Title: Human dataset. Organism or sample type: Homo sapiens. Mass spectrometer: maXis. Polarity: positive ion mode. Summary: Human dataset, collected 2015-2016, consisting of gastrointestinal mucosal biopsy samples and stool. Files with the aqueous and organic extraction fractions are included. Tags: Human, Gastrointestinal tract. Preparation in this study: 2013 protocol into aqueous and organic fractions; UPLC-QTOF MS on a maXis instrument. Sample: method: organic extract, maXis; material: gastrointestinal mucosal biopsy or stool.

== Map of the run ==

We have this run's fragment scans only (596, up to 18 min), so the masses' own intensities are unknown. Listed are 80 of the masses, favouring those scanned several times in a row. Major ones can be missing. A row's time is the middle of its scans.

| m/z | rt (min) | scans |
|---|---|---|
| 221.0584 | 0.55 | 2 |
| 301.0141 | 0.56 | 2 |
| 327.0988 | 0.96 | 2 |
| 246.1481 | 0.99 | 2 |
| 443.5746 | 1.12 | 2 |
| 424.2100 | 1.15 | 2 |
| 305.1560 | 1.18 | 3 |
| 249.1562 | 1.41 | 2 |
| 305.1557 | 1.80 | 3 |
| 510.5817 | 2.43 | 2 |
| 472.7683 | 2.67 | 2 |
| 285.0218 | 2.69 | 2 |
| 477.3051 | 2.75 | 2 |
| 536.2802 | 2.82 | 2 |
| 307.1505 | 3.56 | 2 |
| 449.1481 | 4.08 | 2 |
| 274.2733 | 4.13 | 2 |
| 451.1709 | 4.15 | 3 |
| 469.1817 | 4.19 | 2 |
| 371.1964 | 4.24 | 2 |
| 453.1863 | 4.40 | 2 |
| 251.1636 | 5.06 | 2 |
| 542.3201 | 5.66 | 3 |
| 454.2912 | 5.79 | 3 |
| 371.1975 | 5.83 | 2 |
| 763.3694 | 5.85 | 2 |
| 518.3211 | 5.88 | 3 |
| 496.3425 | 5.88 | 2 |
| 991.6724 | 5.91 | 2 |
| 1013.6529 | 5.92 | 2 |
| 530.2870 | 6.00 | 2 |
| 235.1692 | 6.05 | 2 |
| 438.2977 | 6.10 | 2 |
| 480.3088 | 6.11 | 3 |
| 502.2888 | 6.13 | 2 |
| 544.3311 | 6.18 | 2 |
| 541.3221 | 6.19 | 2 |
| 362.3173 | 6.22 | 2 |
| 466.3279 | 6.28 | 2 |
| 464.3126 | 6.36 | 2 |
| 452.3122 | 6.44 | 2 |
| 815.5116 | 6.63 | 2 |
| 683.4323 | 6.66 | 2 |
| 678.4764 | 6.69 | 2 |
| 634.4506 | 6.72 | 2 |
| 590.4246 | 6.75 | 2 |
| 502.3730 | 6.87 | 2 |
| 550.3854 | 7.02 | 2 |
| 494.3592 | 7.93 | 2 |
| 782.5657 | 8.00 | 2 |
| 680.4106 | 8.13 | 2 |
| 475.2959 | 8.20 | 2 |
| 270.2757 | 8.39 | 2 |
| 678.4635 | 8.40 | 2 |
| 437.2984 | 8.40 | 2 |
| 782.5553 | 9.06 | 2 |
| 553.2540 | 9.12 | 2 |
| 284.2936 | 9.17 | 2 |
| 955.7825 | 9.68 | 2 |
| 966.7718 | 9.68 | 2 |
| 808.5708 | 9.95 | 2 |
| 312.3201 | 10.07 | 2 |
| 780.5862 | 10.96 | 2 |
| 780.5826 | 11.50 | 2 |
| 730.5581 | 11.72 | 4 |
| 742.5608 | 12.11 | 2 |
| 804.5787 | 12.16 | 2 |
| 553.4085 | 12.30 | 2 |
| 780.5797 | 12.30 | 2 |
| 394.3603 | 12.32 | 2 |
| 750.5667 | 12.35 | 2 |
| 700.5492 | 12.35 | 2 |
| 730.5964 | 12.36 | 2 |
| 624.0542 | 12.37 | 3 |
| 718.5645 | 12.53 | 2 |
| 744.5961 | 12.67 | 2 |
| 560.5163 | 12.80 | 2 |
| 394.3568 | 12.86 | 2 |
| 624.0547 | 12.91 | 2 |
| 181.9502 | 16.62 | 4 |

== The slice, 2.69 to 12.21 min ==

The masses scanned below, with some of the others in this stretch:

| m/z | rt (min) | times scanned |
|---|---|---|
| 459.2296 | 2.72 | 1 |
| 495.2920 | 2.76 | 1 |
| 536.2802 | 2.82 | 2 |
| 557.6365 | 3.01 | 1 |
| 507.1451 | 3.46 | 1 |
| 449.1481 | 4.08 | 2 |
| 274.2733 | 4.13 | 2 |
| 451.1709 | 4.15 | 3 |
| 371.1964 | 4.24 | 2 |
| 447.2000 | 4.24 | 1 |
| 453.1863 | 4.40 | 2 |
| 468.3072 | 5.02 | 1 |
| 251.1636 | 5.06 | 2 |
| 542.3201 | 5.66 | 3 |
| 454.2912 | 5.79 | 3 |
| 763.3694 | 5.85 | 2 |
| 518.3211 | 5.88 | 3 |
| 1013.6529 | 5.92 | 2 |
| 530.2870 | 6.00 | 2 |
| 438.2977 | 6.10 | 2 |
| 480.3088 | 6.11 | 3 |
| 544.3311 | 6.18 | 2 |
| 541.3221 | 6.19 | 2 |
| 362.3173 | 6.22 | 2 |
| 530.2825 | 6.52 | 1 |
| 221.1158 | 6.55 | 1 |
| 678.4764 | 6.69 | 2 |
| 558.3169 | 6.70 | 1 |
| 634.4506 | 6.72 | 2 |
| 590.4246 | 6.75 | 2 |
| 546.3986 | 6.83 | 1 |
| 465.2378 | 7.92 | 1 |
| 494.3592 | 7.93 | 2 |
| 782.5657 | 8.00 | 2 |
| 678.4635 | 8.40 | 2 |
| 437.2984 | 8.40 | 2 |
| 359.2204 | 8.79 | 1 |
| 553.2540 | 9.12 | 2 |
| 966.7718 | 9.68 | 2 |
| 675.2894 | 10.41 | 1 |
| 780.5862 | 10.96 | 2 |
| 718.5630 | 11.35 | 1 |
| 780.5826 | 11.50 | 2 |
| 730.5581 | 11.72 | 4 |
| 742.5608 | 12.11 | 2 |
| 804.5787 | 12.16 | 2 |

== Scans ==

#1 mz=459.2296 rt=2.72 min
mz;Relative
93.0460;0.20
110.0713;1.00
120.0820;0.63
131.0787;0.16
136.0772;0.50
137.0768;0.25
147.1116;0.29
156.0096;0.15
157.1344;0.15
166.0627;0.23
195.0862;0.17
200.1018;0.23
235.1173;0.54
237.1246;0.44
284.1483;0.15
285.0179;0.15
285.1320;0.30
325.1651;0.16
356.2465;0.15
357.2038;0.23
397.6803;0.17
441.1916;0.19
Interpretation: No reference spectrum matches. No confident formula. Fragments with one fitting formula: 157.1344 C8H17N2O+, 147.1116 C6H15N2O2+.

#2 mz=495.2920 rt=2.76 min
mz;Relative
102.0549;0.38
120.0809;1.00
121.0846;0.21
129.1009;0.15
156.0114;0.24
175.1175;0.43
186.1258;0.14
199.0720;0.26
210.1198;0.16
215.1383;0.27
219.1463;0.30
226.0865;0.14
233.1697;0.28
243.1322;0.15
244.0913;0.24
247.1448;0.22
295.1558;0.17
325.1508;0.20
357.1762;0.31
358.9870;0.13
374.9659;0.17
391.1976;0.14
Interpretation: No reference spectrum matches. No confident formula. Fragments with one fitting formula: 120.0809 C8H10N+, 102.0549 C4H8NO2+. Commonly read as 120.0809 (phenylalanine immonium), though other structures fit.

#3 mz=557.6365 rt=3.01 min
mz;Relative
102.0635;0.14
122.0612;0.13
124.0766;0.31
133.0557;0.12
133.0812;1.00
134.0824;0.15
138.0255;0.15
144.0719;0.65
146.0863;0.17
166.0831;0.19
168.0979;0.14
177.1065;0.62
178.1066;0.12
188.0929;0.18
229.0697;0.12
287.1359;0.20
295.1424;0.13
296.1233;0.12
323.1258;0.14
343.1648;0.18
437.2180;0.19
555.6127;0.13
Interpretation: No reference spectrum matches. No confident formula. Fragments with one fitting formula: 124.0766 C7H10NO+.

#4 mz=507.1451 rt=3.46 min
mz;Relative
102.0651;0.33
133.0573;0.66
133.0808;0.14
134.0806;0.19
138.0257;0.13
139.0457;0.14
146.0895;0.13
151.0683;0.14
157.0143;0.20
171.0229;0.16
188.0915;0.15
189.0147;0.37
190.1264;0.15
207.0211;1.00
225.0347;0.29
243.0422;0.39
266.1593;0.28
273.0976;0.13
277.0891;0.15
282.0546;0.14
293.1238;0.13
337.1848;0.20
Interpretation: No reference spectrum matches. No confident formula. Fragments with one fitting formula: 134.0806 C5H12NO3+, 102.0651 C3H8N3O+.

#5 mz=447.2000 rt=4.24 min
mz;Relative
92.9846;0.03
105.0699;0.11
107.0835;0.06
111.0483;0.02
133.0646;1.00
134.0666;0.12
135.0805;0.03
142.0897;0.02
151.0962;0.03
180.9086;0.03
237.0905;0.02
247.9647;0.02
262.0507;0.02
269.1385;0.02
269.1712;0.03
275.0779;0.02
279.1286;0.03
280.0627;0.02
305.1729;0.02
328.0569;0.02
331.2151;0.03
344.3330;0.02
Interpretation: Tentative composition C24H31O8+. This ion alone may not settle the call.
Peaks: 105.0699: C8H9+ | 133.0646: C9H9O+

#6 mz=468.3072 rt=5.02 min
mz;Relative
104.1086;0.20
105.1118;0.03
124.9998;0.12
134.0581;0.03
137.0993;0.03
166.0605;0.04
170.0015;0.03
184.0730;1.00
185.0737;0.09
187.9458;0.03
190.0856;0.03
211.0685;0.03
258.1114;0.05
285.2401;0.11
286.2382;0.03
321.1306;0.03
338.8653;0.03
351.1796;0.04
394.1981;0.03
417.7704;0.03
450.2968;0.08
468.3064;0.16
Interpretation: The ion is C22H47NO7P+. Likely class: Glycerophospholipids.
Peaks: 124.9998: C2H6O4P+ | 184.0730: C5H15NO4P+ | 258.1114: C8H21NO6P+ | 285.2401: C17H33O3+ loss of C5H14NO4P | 450.2968: C22H45NO6P+ loss of H2O | 468.3064: C22H47NO7P+ (precursor)

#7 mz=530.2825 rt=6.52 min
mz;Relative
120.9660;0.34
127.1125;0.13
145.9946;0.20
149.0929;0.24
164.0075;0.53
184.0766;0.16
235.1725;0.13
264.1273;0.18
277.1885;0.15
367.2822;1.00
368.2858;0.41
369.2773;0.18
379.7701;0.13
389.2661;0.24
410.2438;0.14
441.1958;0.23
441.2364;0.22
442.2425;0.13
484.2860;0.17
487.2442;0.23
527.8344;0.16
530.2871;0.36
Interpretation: The ion is C24H46NNaO8P+.
Peaks: 127.1125: C8H15O+ | 149.0929: C8H14NaO+ | 164.0075: C2H8NNaO4P+ | 184.0766: C12H10NO+ | 389.2661: C22H38NaO4+ loss of C2H8NO4P | 487.2442: C22H41NaO8P+ loss of C2H5N | 530.2871: C24H46NNaO8P+ (precursor)

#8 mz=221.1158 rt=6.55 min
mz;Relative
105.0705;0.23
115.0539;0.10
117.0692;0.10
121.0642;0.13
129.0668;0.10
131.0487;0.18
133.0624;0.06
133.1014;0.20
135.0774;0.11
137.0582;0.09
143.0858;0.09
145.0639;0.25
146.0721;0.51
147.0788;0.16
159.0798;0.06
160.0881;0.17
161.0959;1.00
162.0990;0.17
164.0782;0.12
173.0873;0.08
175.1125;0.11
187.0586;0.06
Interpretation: The ion is C13H17O3+.
Peaks: 105.0705: C8H9+ loss of C5H8O3 | 115.0539: C9H7+ loss of C4H10O3 | 117.0692: C9H9+ loss of C4H8O3 | 121.0642: C8H9O+ loss of C5H8O2 | 131.0487: C9H7O+ loss of C4H10O2 | 133.1014: C10H13+ loss of C3H4O3 | 137.0582: C8H9O2+ loss of C5H8O | 143.0858: C11H11+ loss of C2H6O3 | 145.0639: C10H9O+ loss of C3H8O2 | 147.0788: C10H11O+ loss of C3H6O2 | 159.0798: C11H11O+ loss of C2H6O2 | 161.0959: C11H13O+ loss of C2H4O2 | 175.1125: C12H15O+ loss of CH2O2

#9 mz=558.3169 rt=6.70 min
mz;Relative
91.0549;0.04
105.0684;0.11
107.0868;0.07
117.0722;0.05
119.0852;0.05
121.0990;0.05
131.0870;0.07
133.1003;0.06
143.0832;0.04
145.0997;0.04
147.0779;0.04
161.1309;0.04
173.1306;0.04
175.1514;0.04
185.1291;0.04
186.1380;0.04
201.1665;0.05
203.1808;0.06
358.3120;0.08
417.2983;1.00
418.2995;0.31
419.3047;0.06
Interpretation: The ion is C28H49NO8P+. Likely class: Glycerophospholipids.
Peaks: 105.0684: C8H9+ | 119.0852: C9H11+ | 133.1003: C10H13+ | 145.0997: C11H13+ | 358.3120: C24H40NO+ | 417.2983: C26H41O4+ loss of C2H8NO4P

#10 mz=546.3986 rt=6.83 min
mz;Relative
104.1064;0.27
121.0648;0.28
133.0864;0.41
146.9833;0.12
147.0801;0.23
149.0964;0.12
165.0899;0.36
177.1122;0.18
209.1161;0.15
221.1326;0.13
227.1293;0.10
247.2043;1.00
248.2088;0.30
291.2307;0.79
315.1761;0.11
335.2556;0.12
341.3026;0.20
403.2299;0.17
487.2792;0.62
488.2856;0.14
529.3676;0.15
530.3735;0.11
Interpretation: The ion is C29H56NO8+.
Peaks: 121.0648: C8H9O+ | 147.0801: C10H11O+ | 149.0964: C10H13O+ | 165.0899: C10H13O2+ | 209.1161: C12H17O3+ | 221.1326: C17H17+ | 247.2043: C17H27O+ | 291.2307: C19H31O2+ | 341.3026: C21H41O3+ | 403.2299: C20H35O8+ loss of C9H21N | 529.3676: C29H53O8+ loss of NH3

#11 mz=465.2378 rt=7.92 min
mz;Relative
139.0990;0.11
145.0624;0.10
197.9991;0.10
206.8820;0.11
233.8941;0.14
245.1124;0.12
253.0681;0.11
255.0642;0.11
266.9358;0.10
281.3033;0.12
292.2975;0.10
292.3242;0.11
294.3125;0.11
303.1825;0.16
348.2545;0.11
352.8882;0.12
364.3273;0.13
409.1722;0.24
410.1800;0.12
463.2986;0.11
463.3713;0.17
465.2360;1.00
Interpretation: Tentative composition C25H34N2NaO5+. This ion alone may not settle the call.

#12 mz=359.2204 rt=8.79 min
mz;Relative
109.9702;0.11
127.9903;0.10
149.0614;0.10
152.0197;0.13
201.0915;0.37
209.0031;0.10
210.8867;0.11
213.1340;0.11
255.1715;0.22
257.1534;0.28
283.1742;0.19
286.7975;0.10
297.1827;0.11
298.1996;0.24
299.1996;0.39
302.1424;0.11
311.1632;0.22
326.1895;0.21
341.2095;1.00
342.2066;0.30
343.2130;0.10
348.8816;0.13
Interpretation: The ion is C22H31O4+.
Chance of each structure for C22H30O4 [M+H]+: Canrenoic acid, CC12CCC(=O)C=C1C=CC1C2CCC2(C)C1CCC2(O)CCC(=O)O, p=0.26 | something else, p=0.74
Peaks: 201.0915: C13H13O2+ loss of C9H18O2 | 255.1715: C18H23O+ loss of C4H8O3 | 257.1534: C17H21O2+ loss of C5H10O2 | 297.1827: C20H25O2+ loss of C2H6O2 | 299.1996: C20H27O2+ loss of C2H4O2 | 311.1632: C20H23O3+ | 341.2095: C22H29O3+ loss of H2O

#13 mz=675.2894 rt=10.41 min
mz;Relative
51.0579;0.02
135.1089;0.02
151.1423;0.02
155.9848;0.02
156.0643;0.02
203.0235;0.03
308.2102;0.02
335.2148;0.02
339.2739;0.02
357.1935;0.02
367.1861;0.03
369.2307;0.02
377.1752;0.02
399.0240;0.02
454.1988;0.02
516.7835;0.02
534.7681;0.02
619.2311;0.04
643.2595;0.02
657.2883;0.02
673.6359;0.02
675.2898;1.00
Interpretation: C33H37F2N10O4+ fits the precursor's mass; [M+H]+ of C33H36F2N10O4. Structure not assigned.
Peaks: 156.0643: C7H10NO3+ | 619.2311: C29H29F2N10O4+ loss of C4H8 | 657.2883: C33H35F2N10O3+ loss of H2O | 675.2898: C33H37F2N10O4+ (precursor)

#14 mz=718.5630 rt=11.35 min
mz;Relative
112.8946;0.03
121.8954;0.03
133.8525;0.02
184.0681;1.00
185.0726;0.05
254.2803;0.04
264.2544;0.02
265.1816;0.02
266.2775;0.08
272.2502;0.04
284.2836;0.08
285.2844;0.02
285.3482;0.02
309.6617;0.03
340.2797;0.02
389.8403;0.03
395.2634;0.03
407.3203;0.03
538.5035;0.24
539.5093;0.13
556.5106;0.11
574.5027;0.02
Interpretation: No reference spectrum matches. No confident formula. Mass differences fit C6H10O5 to 556.5106, C6H12O6 to 538.5035.

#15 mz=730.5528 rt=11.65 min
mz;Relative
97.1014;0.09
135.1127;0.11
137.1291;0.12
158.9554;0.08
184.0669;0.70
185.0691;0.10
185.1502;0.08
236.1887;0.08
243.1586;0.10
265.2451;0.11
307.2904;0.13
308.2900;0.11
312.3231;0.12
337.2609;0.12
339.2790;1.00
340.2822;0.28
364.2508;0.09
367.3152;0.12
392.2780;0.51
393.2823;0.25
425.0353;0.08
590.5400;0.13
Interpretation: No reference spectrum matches. No confident formula. Fragments with one fitting formula: 97.1014 C7H13+.

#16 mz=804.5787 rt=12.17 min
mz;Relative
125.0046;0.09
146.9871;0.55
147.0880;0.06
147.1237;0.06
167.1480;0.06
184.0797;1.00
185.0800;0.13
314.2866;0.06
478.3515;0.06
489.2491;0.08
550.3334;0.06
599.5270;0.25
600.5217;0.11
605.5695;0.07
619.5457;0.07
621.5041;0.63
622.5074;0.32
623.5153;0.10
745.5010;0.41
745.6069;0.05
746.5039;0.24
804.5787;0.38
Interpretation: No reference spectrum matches. No confident formula. Mass differences fit C3H9N to 745.5010. Fragments with one fitting formula: 147.1237 C5H15N4O+.

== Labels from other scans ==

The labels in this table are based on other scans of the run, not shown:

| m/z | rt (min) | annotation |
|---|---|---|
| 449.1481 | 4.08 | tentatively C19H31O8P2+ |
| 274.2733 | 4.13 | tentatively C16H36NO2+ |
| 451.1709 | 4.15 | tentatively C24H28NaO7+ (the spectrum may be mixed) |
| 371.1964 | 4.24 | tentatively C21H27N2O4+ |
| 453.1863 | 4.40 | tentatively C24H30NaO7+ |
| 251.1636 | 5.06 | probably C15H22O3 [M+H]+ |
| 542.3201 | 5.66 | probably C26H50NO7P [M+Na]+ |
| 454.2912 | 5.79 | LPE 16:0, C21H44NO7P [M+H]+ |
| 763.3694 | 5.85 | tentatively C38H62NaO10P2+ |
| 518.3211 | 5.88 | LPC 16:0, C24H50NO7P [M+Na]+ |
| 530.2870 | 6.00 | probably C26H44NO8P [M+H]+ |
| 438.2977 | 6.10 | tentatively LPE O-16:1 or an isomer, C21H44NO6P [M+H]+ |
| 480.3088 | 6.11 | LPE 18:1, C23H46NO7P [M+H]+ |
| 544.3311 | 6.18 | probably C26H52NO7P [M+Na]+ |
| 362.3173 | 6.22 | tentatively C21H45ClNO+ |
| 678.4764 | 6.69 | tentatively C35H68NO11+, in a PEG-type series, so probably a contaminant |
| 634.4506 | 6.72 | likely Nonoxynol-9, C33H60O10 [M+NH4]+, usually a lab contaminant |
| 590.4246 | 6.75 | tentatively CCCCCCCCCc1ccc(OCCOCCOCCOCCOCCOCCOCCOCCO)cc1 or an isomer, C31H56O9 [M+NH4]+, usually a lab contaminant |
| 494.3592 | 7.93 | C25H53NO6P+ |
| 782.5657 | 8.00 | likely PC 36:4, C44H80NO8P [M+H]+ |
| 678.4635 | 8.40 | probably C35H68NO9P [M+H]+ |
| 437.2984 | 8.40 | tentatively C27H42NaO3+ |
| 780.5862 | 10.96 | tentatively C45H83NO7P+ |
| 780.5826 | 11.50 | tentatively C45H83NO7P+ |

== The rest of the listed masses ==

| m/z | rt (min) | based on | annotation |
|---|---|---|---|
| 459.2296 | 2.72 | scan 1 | unassigned |
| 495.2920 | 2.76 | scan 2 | unassigned |
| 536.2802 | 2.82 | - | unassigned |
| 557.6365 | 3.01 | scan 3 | unassigned |
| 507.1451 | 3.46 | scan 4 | unassigned |
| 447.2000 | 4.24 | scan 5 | tentatively C24H31O8+ |
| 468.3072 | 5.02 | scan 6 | C22H47NO7P+ |
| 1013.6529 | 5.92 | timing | probably [2M+Na]+ of the molecule that gives 518.3211 (LPC 16:0) |
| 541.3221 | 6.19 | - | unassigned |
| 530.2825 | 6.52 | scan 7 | C24H46NNaO8P+ |
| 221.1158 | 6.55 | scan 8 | C13H17O3+ |
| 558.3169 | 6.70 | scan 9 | C28H49NO8P+ |
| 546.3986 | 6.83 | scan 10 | C29H56NO8+, in a PEG-type series, so probably a contaminant |
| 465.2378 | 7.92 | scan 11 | tentatively C25H34N2NaO5+ |
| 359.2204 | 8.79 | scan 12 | C22H31O4+ |
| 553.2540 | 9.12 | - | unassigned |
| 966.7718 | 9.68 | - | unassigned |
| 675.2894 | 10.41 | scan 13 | probably C33H36F2N10O4 [M+H]+ |
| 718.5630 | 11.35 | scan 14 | unassigned |
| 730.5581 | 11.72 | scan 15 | unassigned |
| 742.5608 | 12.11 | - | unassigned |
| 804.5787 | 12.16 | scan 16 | unassigned |

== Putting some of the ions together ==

- At 5.88 min, 2 masses probably come from one molecule, LPC 16:0 (C24H50NO7P): 518.3211 [M+Na]+ and 1013.6529 [2M+Na]+.